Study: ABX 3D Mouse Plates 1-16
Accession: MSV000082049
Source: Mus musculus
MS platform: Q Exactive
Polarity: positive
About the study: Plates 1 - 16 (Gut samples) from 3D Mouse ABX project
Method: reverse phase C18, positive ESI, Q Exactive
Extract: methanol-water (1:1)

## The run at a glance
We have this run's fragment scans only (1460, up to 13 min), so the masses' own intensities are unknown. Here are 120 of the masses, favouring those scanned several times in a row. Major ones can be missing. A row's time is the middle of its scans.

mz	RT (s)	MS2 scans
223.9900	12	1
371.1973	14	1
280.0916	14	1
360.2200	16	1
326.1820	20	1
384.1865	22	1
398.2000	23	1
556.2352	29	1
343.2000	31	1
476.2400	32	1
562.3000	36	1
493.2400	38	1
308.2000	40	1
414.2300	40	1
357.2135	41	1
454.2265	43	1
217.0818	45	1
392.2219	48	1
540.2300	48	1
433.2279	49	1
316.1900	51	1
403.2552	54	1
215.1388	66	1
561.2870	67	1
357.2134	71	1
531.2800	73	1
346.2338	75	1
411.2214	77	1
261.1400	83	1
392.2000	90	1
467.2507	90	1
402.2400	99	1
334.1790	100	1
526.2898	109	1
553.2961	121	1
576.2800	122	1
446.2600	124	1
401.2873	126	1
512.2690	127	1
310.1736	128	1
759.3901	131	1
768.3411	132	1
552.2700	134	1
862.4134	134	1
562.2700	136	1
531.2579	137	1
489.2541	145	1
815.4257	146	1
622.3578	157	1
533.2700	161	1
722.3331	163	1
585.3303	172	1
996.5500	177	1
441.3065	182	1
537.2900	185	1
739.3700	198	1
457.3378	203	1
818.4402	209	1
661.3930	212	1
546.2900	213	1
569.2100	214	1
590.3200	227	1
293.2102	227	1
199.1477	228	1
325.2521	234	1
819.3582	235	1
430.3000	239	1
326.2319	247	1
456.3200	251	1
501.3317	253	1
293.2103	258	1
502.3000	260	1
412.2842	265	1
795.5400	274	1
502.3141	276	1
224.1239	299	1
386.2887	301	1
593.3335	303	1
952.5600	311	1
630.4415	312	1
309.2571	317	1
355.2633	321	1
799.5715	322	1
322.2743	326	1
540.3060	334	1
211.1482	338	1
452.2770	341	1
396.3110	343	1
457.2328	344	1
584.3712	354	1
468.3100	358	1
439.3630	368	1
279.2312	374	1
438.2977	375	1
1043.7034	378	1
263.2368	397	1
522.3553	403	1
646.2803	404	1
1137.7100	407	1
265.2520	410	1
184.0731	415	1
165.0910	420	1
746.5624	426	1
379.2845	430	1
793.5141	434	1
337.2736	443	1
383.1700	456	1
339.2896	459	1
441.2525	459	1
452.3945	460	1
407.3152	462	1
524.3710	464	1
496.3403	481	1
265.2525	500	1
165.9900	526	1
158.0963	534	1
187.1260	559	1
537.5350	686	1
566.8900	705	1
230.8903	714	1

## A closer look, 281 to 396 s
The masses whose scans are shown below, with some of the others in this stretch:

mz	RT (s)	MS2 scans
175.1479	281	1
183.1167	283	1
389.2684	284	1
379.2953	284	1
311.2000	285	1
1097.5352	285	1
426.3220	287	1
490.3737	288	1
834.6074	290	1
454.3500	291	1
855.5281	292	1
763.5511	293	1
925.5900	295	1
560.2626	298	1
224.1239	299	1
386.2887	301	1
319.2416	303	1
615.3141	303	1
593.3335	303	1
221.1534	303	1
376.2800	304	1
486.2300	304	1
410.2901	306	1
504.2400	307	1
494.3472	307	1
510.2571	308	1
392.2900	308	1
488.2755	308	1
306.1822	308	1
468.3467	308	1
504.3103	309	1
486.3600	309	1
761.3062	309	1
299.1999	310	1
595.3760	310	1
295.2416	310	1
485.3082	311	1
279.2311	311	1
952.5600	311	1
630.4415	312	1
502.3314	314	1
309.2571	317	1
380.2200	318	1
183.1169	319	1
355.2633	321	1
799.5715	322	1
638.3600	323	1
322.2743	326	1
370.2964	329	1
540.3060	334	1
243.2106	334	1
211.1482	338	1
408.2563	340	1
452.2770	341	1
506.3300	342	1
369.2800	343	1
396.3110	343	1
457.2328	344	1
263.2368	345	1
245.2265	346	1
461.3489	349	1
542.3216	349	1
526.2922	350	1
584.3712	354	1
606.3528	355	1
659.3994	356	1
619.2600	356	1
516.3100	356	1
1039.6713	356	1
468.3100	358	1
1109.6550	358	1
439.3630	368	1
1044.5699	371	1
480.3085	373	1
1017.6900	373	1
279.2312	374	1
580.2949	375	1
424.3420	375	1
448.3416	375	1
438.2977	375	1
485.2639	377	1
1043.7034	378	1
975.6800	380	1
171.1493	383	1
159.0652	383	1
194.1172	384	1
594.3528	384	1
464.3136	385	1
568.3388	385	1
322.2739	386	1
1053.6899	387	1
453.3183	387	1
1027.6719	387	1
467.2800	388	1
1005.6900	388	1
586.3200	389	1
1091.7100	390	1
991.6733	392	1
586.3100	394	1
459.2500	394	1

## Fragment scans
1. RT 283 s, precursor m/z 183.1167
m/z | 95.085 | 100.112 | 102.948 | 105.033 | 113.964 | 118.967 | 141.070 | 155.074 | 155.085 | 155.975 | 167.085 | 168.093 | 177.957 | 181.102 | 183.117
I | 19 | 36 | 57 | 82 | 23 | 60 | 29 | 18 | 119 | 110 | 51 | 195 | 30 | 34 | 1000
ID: Ion formula C14H15+; adduct and structure open. A better scan would help confirm this.

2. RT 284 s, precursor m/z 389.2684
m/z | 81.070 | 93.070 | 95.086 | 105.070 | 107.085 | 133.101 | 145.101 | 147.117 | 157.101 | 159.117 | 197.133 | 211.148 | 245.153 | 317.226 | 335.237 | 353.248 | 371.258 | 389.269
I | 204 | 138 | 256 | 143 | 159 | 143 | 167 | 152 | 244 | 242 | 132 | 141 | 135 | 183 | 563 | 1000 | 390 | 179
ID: Level 2: 3alpha,6beta,7beta,12alpha-Tetrahydroxy-5beta-cholan-24-oic Acid | C24H40O6 | [M+H-2H2O]+ | C(CC(=O)O)C(C)C1CCC2C3C(O)C(O)C4CC(O)CCC4(C)C3CC(O)C12C A positional isomer or stereoisomer could give the same spectrum. Compound class: Lipids and lipid-like molecules > Steroids and steroid derivatives.
Peak formulas, by exact mass: 389.269: C24H37O4+ (precursor) | 371.258: C24H35O3+ (loss of H2O) | 353.248: C24H33O2+ (loss of 2 H2O) | 335.237: C24H31O+ (loss of 3 H2O) | 317.226: C24H29+ | 245.153: C16H21O2+ (loss of C8H16O2) | 211.148: C16H19+ (loss of C8H18O4) | 197.133: C15H17+ (loss of C9H20O4) | 159.117: C12H15+ | 157.101: C12H13+ | 147.117: C11H15+ | 145.101: C11H13+ | 133.101: C10H13+ | 107.085: C8H11+ | 105.070: C8H9+ | 95.086: C7H11+

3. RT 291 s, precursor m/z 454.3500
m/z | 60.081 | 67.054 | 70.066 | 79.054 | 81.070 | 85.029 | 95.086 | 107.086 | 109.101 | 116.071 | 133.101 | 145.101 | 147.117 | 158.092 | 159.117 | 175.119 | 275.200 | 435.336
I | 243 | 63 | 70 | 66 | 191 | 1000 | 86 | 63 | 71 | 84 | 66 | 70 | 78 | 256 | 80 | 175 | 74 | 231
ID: CAR 19:2;O, C26H47NO5, [M+H]+; acylcarnitine by its class-specific fragments.
Peak formulas, by exact mass: 435.336: C26H45NO4+• | 159.117: C12H15+ | 147.117: C11H15+ | 145.101: C11H13+ | 133.101: C10H13+ | 116.071: C5H10NO2+ | 109.101: C8H13+ | 107.086: C8H11+ | 95.086: C7H11+ | 85.029: C4H5O2+ | 81.070: C6H9+ | 79.054: C6H7+ | 70.066: C4H8N+ | 67.054: C5H7+ | 60.081: C3H10N+

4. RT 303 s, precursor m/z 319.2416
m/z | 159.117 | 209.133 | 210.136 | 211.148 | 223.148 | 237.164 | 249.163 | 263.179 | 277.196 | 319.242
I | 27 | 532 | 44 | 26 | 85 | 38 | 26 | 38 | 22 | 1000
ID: Tentative composition C24H31+. A better scan would help confirm this.
Peak formulas, by exact mass: 319.242: C24H31+ (precursor) | 277.196: C21H25+ (loss of C3H6) | 263.179: C20H23+ (loss of C4H8) | 249.163: C19H21+ (loss of C5H10) | 237.164: C18H21+ (loss of C6H10) | 223.148: C17H19+ (loss of C7H12) | 211.148: C16H19+ (loss of C8H12) | 209.133: C16H17+ (loss of C8H14) | 159.117: C12H15+ (loss of C12H16)

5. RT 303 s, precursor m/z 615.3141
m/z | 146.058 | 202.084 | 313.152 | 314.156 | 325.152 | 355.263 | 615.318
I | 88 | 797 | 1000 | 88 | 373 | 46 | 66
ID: Likely Urobilinogen, CCC1=C(C)C(Cc2[nH]c(Cc3[nH]c(CC4NC(=O)C(C)=C4CC)c(C)c3CCC(=O)O)c(CCC(=O)O)c2C)NC1=O (C33H44N4O6, [M+Na]+). Likely class: Tetrapyrroles and derivatives.
Possible structures for C33H44N4O6 [M+Na]+ (probability): Urobilinogen, CCC1=C(C)C(Cc2[nH]c(Cc3[nH]c(CC4NC(=O)C(C)=C4CC)c(C)c3CCC(=O)O)c(CCC(=O)O)c2C)NC1=O, p=0.74 | CCC1=C(C)C(Cc2[nH]c(Cc3[nH]c(CC4NC(=O)C(CC)=C4C)c(C)c3CCC(=O)O)c(CCC(=O)O)c2C)NC1=O, p=0.08 | other, p=0.18
Peak formulas, by exact mass: 615.318: C33H44N4NaO6+ (precursor) | 355.263: C24H35O2+ | 202.084: C10H13NNaO2+ | 146.058: C7H9NNaO+

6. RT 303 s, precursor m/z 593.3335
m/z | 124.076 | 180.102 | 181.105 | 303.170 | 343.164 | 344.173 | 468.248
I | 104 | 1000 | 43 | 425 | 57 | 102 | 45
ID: Appears at about the same time as scan 5, and the two masses fit one molecule, C33H44N4O6, as [M+Na]+ there and [M+H]+ here. Likely Urobilinogen, CCC1=C(C)C(Cc2[nH]c(Cc3[nH]c(CC4NC(=O)C(C)=C4CC)c(C)c3CCC(=O)O)c(CCC(=O)O)c2C)NC1=O (C33H44N4O6, [M+H]+). Likely class: Tetrapyrroles and derivatives.
Possible structures for C33H44N4O6 [M+H]+ (probability): Urobilinogen, CCC1=C(C)C(Cc2[nH]c(Cc3[nH]c(CC4NC(=O)C(C)=C4CC)c(C)c3CCC(=O)O)c(CCC(=O)O)c2C)NC1=O, p=0.70 | CCC1=C(C)C(Cc2[nH]c(Cc3[nH]c(CC4NC(=O)C(CC)=C4C)c(C)c3CCC(=O)O)c(CCC(=O)O)c2C)NC1=O, p=0.06 | other, p=0.24
Peak formulas, by exact mass: 468.248: C26H34N3O5+ (loss of C7H11NO) | 344.173: C19H24N2O4+• | 343.164: C19H23N2O4+ | 303.170: C17H23N2O3+ | 180.102: C10H14NO2+ | 124.076: C7H10NO+

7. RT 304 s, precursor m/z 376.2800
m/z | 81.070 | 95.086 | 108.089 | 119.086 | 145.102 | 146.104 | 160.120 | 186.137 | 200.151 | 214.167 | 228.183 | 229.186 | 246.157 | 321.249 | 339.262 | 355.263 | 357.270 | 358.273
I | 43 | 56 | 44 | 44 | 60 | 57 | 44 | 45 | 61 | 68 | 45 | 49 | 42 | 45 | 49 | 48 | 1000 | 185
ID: By mass alone: 145.102 C11H13+, 95.086 C7H11+. No formula scored well. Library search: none.

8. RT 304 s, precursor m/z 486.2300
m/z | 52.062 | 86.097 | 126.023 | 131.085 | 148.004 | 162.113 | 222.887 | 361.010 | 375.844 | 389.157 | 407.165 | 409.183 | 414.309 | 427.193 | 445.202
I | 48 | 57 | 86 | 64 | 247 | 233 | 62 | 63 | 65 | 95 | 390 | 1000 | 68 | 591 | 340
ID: By mass alone: 162.113 C7H16NO3+, 131.085 C10H11+, 86.097 C5H12N+. No formula scored well. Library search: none.

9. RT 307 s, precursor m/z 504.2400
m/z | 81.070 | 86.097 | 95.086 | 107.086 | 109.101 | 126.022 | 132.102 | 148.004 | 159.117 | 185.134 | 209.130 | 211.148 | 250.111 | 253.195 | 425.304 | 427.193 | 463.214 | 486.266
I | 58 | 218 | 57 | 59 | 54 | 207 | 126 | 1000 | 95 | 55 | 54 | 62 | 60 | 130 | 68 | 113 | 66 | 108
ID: Tentative composition C25H39NNaO6S+. This ion alone may not settle the call.
Peak formulas, by exact mass: 253.195: C19H25+ | 250.111: C10H20NO4S+ | 211.148: C16H19+ | 159.117: C12H15+ | 132.102: C6H14NO2+ | 126.022: C2H8NO3S+ | 109.101: C8H13+ | 107.086: C8H11+ | 95.086: C7H11+ | 86.097: C5H12N+ | 81.070: C6H9+

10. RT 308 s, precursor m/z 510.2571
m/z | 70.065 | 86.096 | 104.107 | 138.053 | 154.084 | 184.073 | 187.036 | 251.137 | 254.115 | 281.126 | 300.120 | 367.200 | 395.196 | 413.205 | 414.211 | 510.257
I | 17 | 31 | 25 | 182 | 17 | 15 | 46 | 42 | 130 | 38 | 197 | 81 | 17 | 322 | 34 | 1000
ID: Likely formula C26H37N3O6 ([M+Na]+, ion C26H37N3NaO6+).
Peak formulas, by exact mass: 510.257: C26H37N3NaO6+ (precursor) | 413.205: C21H30N2NaO5+ (loss of C5H7NO) | 281.126: C15H18N2NaO2+ | 254.115: C14H17NNaO2+ | 251.137: C11H20N2NaO3+ | 187.036: C9H8NaO3+ | 154.084: C6H13NNaO2+ | 138.053: C5H9NNaO2+ | 104.107: C5H14NO+ | 86.096: C5H12N+ | 70.065: C4H8N+

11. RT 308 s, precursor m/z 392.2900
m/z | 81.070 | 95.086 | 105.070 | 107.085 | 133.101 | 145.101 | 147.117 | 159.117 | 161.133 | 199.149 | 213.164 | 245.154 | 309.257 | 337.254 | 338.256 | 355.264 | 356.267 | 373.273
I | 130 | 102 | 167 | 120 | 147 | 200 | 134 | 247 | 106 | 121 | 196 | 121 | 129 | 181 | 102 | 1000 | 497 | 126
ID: By mass alone: 161.133 C12H17+, 159.117 C12H15+, 147.117 C11H15+, 145.101 C11H13+, 133.101 C10H13+, 107.085 C8H11+, 105.070 C8H9+, 95.086 C7H11+, 81.070 C6H9+. No formula scored well. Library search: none.

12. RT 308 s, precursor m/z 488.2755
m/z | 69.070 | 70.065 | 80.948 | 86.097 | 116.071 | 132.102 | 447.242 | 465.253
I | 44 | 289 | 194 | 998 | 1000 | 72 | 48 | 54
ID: Appears at about the same time as scan 10, and together they fit one molecule, C26H37N3O6, as [M+Na]+ there and [M+H]+ here. That would make the ion C26H38N3O6+.
Possible structures for C26H37N3O6 [M+H]+ (probability): CCC(C)C(NC(=O)C(=O)Cc1ccccc1)C(=O)NC(C(=O)N1CCCC1C(=O)O)C(C)CC (in silico), p=0.09 | CCC(C)C(NC(=O)C(CC(C)C)NC(=O)C(=O)Cc1ccccc1)C(=O)N1CCCC1C(=O)O (in silico), p=0.03 | other, p=0.88
Peak formulas, by exact mass: 132.102: C6H14NO2+ | 116.071: C5H10NO2+ | 86.097: C5H12N+ | 70.065: C4H8N+ | 69.070: C5H9+

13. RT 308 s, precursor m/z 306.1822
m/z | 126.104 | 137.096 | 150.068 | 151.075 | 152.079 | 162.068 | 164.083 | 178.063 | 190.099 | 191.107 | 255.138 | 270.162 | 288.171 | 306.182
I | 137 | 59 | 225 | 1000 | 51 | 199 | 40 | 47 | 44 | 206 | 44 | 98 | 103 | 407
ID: Precursor loses H2O to 288.171. Ranked ion formulas (unconfirmed): C16H24N3O3+, score 0.28. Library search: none.

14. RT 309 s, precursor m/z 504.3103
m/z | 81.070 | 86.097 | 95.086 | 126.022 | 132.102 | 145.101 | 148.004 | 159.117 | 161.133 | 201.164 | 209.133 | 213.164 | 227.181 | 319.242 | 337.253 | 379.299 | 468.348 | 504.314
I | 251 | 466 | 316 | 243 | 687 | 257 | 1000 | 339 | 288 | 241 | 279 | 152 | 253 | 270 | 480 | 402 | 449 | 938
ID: Likely formula C27H47NO4S ([M+Na]+, ion C27H47NNaO4S+). This ion alone may not settle the call.
Peak formulas, by exact mass: 504.314: C27H47NNaO4S+ (precursor) | 379.299: C22H44NaOS+ (loss of C5H3NO3) | 213.164: C16H21+ | 201.164: C15H21+ | 161.133: C12H17+ | 159.117: C12H15+ | 145.101: C11H13+ | 132.102: C6H14NO2+ | 126.022: C2H8NO3S+ | 95.086: C7H11+ | 86.097: C5H12N+ | 81.070: C6H9+

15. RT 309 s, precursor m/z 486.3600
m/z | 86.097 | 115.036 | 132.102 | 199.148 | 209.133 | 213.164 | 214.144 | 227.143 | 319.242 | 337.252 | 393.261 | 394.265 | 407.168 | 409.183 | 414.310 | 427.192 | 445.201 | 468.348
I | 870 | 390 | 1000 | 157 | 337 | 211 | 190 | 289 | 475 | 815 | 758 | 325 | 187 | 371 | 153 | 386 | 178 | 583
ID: Likely Leucocholic acid, CC(C)CC(NC(=O)CCC(C)C1CCC2C3C(O)CC4CC(O)CCC4(C)C3CC(O)C12C)C(=O)O or a close isomer (C30H51NO6, [M+H-2H2O]+). Likely class: Steroids and steroid derivatives.
Possible structures for C30H51NO6 [M+H-2H2O]+ (probability): Leucocholic acid, CC(C)CC(NC(=O)CCC(C)C1CCC2C3C(O)CC4CC(O)CCC4(C)C3CC(O)C12C)C(=O)O, p=0.46 | Ile-CA, CCC(C)C(NC(=O)CCC(C)C1CCC2C3C(O)CC4CC(O)CCC4(C)C3CC(O)C12C)C(=O)O, p=0.21 | other, p=0.33
Peak formulas, by exact mass: 468.348: C30H46NO3+ (loss of H2O) | 337.252: C24H33O+ (loss of C6H15NO3) | 227.143: C16H19O+ | 214.144: C11H20NO3+ | 213.164: C16H21+ | 209.133: C16H17+ | 199.148: C15H19+ | 132.102: C6H14NO2+ | 86.097: C5H12N+

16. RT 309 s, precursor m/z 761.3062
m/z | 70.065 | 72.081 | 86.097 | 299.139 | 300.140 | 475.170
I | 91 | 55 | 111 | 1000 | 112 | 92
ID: Tentative composition C39H45N4O12+. A better scan would help confirm this.
Possible structures for C39H44N4O12 [M+H]+ (probability): C=CC1=C(C)C(=CC2=NC(Cc3[nH]c(C=C4NC(=O)C(C)=C4C=C)c(C)c3CCC(=O)OC3OC(C(=O)O)C(O)C(O)C3O)C(CCC(=O)O)=C2C)NC1=O, p=0.11 | Bilirubin glucuronide, C=CC1=C(C)C(=Cc2[nH]c(Cc3[nH]c(C=C4NC(=O)C(C)=C4C=C)c(C)c3CCC(=O)O)c(CCC(=O)OC3OC(C(=O)O)C(O)C(O)C3O)c2C)NC1=O, p=0.09 | other, p=0.80
Peak formulas, by exact mass: 475.170: C23H27N2O9+ | 299.139: C17H19N2O3+ | 86.097: C5H12N+ | 72.081: C4H10N+ | 70.065: C4H8N+

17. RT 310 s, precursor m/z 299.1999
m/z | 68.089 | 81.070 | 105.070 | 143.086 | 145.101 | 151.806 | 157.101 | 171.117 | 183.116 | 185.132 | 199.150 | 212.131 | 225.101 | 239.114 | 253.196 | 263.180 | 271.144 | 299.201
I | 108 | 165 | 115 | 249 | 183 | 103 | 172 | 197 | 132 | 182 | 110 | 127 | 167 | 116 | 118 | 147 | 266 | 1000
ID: Ion formula C20H27O2+; adduct and structure open.
Peak formulas, by exact mass: 299.201: C20H27O2+ (precursor) | 263.180: C20H23+ (loss of 2 H2O) | 185.132: C14H17+ (loss of C6H10O2) | 171.117: C13H15+ (loss of C7H12O2) | 157.101: C12H13+ (loss of C8H14O2) | 145.101: C11H13+ (loss of C9H14O2) | 143.086: C11H11+ (loss of C9H16O2) | 105.070: C8H9+ (loss of C12H18O2) | 81.070: C6H9+

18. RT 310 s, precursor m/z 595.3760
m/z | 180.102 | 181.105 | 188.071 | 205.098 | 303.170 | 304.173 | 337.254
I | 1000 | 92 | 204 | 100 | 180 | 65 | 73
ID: Likely Trp-CA, CC(CCC(=O)NC(Cc1c[nH]c2ccccc12)C(=O)O)C1CCC2C3C(O)CC4CC(O)CCC4(C)C3CC(O)C12C or a close isomer (C35H50N2O6, [M+H]+). Likely class: Steroids and steroid derivatives.
Possible structures for C35H50N2O6 [M+H]+ (probability): Trp-CA, CC(CCC(=O)NC(Cc1c[nH]c2ccccc12)C(=O)O)C1CCC2C3C(O)CC4CC(O)CCC4(C)C3CC(O)C12C, p=0.21 | other, p=0.79
Peak formulas, by exact mass: 337.254: C24H33O+ | 303.170: C17H23N2O3+ | 205.098: C11H13N2O2+ | 188.071: C11H10NO2+ | 180.102: C10H14NO2+

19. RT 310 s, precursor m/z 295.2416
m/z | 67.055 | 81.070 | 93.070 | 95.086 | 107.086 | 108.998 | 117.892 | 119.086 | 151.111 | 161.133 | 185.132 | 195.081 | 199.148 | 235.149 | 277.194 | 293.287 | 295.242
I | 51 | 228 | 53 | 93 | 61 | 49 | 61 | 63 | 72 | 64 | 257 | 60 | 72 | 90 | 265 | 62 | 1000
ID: By mass alone: 161.133 C12H17+, 95.086 C7H11+, 93.070 C7H9+, 81.070 C6H9+, 67.055 C5H7+. No formula scored well. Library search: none.

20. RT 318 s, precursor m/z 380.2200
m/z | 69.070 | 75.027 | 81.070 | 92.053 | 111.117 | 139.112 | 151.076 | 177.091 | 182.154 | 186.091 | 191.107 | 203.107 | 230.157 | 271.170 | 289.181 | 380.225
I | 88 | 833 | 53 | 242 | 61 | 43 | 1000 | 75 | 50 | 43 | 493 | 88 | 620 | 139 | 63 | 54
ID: By mass alone: 111.117 C8H15+, 81.070 C6H9+, 69.070 C5H9+. No formula scored well. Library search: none.

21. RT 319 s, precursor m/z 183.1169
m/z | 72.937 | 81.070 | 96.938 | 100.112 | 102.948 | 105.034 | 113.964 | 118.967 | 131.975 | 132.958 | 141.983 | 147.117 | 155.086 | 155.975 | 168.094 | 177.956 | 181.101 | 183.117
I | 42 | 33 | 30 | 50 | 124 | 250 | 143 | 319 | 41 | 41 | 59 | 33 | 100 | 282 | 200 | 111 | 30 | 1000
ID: Tentative composition C14H15+. Possibly formed in the source.

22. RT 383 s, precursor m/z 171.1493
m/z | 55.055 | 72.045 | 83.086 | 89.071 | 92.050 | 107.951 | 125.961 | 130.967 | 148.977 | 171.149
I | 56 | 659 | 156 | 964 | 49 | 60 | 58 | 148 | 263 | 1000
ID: Tentatively 3-Cyclohexyl-1,1-dimethylurea, CN(C)C(=O)NC1CCCCC1 (C9H18N2O, [M+H]+).
Possible structures for C9H18N2O [M+H]+ (probability): 3-Cyclohexyl-1,1-dimethylurea, CN(C)C(=O)NC1CCCCC1, p=0.58 | other, p=0.42
Peak formulas, by exact mass: 171.149: C9H19N2O+ (precursor) | 92.050: C6H6N+ | 89.071: C3H9N2O+ (loss of C6H10) | 83.086: C6H11+ (loss of C3H8N2O) | 72.045: C3H6NO+ (loss of C6H13N) | 55.055: C4H7+ (loss of C5H12N2O)

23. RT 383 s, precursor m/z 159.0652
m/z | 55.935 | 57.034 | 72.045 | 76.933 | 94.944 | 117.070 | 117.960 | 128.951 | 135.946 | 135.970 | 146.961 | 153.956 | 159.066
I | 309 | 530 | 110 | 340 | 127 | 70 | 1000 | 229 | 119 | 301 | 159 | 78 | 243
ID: Likely formula C7H10O4 ([M+H]+, ion C7H11O4+).

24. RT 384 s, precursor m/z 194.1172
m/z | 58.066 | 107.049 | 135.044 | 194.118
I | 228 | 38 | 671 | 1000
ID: Tentatively (4-carboxyphenyl)methyl-trimethylazanium, C[N+](C)(C)Cc1ccc(C(=O)O)cc1 (C11H16NO2, [M]+).
Possible structures for C11H16NO2 [M]+ (probability): (4-carboxyphenyl)methyl-trimethylazanium, C[N+](C)(C)Cc1ccc(C(=O)O)cc1, p=0.58 | (3-carboxyphenyl)methyl-trimethylazanium, C[N+](C)(C)Cc1cccc(C(=O)O)c1, p=0.06 | other, p=0.36
Peak formulas, by exact mass: 194.118: C11H16NO2+ (precursor) | 135.044: C8H7O2+ (loss of C3H9N) | 107.049: C7H7O+ (loss of C4H9NO) | 58.066: C3H8N+ (loss of C8H8O2)

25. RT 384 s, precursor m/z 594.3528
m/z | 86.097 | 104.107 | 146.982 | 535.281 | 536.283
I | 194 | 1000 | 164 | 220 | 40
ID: Tentatively the lipid LPC 22:4 (C30H54NO7P, [M+Na]+).
Peak formulas, by exact mass: 535.281: C27H45NaO7P+ (loss of C3H9N) | 146.982: C2H5NaO4P+ | 104.107: C5H14NO+ | 86.097: C5H12N+

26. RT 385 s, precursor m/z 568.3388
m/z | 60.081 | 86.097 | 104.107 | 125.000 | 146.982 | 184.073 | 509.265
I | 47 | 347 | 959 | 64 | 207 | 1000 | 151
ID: Tentatively the lipid LPC 22:6 (C30H50NO7P, [M+H]+).
Peak formulas, by exact mass: 509.265: C27H42O7P+ (loss of C3H9N) | 184.073: C5H15NO4P+ | 125.000: C2H6O4P+ | 104.107: C5H14NO+ | 86.097: C5H12N+ | 60.081: C3H10N+

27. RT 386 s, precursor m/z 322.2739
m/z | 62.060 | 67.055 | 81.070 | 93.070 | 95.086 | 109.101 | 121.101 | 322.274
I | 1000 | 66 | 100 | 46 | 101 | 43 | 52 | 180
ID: Tentatively the lipid NAE 18:3 (C20H35NO2, [M+H]+).
Peak formulas, by exact mass: 322.274: C20H36NO2+ (precursor) | 121.101: C9H13+ | 109.101: C8H13+ | 95.086: C7H11+ | 93.070: C7H9+ | 81.070: C6H9+ | 67.055: C5H7+ | 62.060: C2H8NO+

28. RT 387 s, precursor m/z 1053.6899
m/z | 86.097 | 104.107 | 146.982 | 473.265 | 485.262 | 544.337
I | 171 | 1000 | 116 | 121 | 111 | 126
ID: By mass alone: 104.107 C5H14NO+, 86.097 C5H12N+. Possible markers: 104.107 (choline), 86.097 (leucine or isoleucine immonium). No formula scored well. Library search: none.

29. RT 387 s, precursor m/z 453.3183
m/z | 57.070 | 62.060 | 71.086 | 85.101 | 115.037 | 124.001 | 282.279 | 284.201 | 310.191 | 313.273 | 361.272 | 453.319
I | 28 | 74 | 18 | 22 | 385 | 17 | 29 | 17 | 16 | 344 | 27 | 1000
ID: Ion formula C24H46NaO6+; adduct and structure open. A better scan would help confirm this.
Peak formulas, by exact mass: 453.319: C24H46NaO6+ (precursor) | 361.272: C21H38NaO3+ (loss of C3H8O3) | 313.273: C19H37O3+ (loss of C5H9NaO3) | 115.037: C3H8NaO3+ | 85.101: C6H13+ | 71.086: C5H11+ | 57.070: C4H9+

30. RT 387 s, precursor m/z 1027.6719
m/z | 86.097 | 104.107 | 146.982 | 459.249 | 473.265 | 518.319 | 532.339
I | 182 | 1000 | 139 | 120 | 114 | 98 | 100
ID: By mass alone: 104.107 C5H14NO+, 86.097 C5H12N+. Possible markers: 104.107 (choline), 86.097 (leucine or isoleucine immonium). No formula scored well. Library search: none.

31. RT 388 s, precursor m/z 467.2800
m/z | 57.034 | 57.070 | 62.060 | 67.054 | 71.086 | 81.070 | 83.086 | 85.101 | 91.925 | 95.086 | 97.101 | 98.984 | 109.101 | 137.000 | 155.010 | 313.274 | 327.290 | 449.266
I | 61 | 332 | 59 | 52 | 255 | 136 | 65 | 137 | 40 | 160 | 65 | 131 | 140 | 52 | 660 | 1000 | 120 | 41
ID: By mass alone: 109.101 C8H13+, 97.101 C7H13+, 95.086 C7H11+, 85.101 C6H13+, 83.086 C6H11+, 81.070 C6H9+, 71.086 C5H11+, 67.054 C5H7+, 62.060 C2H8NO+, 57.070 C4H9+, 57.034 C3H5O+. No formula scored well. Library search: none.

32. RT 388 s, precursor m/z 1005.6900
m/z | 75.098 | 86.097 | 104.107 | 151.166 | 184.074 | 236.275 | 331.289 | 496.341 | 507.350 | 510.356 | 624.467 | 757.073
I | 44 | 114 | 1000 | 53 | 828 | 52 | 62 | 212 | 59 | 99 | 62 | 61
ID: By mass alone: 104.107 C5H14NO+, 86.097 C5H12N+. Possible markers: 104.107 (choline). No formula scored well. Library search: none.

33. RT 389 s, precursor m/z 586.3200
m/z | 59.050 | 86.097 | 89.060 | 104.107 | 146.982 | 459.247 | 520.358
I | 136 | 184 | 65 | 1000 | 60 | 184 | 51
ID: By mass alone: 104.107 C5H14NO+, 89.060 C4H9O2+, 86.097 C5H12N+, 59.050 C3H7O+. Possible markers: 104.107 (choline), 86.097 (leucine or isoleucine immonium). No formula scored well. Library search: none.

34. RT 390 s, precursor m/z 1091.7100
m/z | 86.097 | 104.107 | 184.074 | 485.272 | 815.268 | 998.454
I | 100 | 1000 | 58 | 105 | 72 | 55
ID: By mass alone: 104.107 C5H14NO+, 86.097 C5H12N+. Possible markers: 104.107 (choline). No formula scored well. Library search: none.

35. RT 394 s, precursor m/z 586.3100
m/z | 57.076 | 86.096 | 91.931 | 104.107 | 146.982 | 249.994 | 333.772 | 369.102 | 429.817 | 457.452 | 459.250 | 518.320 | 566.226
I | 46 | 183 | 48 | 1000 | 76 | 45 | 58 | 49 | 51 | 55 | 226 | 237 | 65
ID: By mass alone: 104.107 C5H14NO+, 86.096 C5H12N+. Possible markers: 104.107 (choline), 86.096 (leucine or isoleucine immonium). No formula scored well. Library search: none.

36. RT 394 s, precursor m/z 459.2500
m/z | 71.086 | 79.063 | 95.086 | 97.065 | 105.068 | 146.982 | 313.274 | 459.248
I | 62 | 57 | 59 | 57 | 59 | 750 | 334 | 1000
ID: Likely formula C21H41O7P ([M+Na]+, ion C21H41NaO7P+). Likely class: Glycerophospholipids.
Possible structures for C21H41O7P [M+Na]+ (probability): C=COP(=O)(O)OCC(O)COC(=O)CCCCCCCCCCCCCCC, p=0.25 | CCCCCCCCCCCCCCCC(=O)OCC(O)COP1(=O)OCCO1 (in silico), p=0.10 | other, p=0.65
Peak formulas, by exact mass: 459.248: C21H41NaO7P+ (precursor) | 313.274: C19H37O3+ (loss of C2H4NaO4P) | 146.982: C2H5NaO4P+ | 97.065: C6H9O+ | 95.086: C7H11+ | 71.086: C5H11+

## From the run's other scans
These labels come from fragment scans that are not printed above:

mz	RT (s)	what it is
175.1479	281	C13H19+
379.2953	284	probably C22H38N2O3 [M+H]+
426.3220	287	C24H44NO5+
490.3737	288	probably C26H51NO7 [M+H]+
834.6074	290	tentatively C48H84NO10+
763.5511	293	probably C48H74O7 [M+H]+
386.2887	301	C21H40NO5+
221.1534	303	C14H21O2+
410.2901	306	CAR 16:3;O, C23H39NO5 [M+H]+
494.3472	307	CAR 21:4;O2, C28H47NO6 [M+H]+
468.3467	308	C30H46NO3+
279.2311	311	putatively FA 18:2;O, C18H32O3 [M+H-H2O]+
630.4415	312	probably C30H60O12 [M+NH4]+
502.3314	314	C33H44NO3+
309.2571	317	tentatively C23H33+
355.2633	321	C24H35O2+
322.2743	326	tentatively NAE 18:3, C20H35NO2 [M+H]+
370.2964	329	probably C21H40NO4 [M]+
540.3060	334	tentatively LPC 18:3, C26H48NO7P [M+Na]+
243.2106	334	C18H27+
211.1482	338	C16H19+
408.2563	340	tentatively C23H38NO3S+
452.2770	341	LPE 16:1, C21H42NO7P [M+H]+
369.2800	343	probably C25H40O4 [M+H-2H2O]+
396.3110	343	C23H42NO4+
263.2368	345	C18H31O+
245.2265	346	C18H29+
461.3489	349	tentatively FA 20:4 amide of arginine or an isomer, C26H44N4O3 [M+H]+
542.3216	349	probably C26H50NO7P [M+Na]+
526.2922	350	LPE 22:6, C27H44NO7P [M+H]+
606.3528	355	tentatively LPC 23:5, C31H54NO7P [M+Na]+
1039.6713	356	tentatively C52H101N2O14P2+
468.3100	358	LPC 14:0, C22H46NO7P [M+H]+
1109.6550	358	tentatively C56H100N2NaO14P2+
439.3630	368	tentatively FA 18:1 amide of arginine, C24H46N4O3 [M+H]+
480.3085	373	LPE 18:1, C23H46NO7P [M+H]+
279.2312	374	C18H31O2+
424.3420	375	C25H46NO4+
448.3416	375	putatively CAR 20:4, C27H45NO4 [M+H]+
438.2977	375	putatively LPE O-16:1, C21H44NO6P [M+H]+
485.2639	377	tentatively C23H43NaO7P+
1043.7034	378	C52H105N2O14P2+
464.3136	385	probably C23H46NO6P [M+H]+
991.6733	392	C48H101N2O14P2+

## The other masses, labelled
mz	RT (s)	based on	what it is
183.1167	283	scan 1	probably C14H15+
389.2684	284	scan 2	putatively 3alpha,6beta,7beta,12alpha-Tetrahydroxy-5beta-cholan-24-oic Acid, C24H40O6 [M+H-2H2O]+
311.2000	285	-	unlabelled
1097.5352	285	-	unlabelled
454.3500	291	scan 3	CAR 19:2;O, C26H47NO5 [M+H]+
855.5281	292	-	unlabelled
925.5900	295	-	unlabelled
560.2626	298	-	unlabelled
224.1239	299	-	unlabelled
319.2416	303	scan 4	tentatively C24H31+
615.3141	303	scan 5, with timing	probably [M+Na]+ of the molecule that gives 593.3335 (likely Urobilinogen)
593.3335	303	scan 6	likely Urobilinogen, C33H44N4O6 [M+H]+
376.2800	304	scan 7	unlabelled
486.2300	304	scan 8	unlabelled
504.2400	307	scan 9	tentatively C25H39NNaO6S+
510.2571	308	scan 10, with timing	probably [M+Na]+ of the molecule that gives 488.2755 (C26H37N3O6)
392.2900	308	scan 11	unlabelled
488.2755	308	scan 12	probably C26H37N3O6 [M+H]+
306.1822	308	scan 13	unlabelled
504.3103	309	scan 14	probably C27H47NO4S [M+Na]+
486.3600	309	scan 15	likely Leucocholic acid or an isomer, C30H51NO6 [M+H-2H2O]+
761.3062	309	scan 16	tentatively C39H45N4O12+
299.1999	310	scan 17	C20H27O2+
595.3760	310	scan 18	likely Trp-CA or an isomer, C35H50N2O6 [M+H]+
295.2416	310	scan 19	unlabelled
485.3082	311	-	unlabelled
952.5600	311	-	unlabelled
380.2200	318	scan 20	unlabelled
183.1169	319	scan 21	tentatively C14H15+
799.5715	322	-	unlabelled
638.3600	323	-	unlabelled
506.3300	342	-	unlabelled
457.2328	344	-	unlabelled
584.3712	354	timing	probably [M+H]+ of the molecule that gives 606.3528 (tentatively LPC 23:5)
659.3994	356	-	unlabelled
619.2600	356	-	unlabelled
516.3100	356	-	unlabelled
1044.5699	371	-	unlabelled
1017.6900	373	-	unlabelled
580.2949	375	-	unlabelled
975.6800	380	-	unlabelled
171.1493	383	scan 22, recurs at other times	tentatively 3-Cyclohexyl-1,1-dimethylurea, C9H18N2O [M+H]+ (perhaps background, or a peak's tail)
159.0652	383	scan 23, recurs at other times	probably C7H10O4 [M+H]+ (perhaps background, or a peak's tail)
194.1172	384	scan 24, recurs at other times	tentatively (4-carboxyphenyl)methyl-trimethylazanium, C11H16NO2 [M]+, usually a lab contaminant (perhaps background, or a peak's tail)
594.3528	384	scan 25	tentatively LPC 22:4, C30H54NO7P [M+Na]+
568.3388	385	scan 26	tentatively LPC 22:6, C30H50NO7P [M+H]+
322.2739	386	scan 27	tentatively NAE 18:3, C20H35NO2 [M+H]+
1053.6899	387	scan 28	unlabelled
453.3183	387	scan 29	probably C24H46NaO6+
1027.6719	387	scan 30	unlabelled
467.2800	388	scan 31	unlabelled
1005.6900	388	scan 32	unlabelled
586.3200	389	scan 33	unlabelled
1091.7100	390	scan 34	unlabelled
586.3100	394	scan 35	unlabelled
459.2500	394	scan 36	probably C21H41O7P [M+Na]+

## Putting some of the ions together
- At 303 s, 2 masses probably come from one molecule, likely Urobilinogen (C33H44N4O6): 593.3335 [M+H]+ and 615.3141 [M+Na]+.
- At 308 s, 2 masses probably come from one molecule, C26H37N3O6: 488.2755 [M+H]+ and 510.2571 [M+Na]+.
- At 355 s, 2 masses probably come from one molecule, tentatively LPC 23:5 (C31H54NO7P): 606.3528 [M+Na]+ and 584.3712 [M+H]+.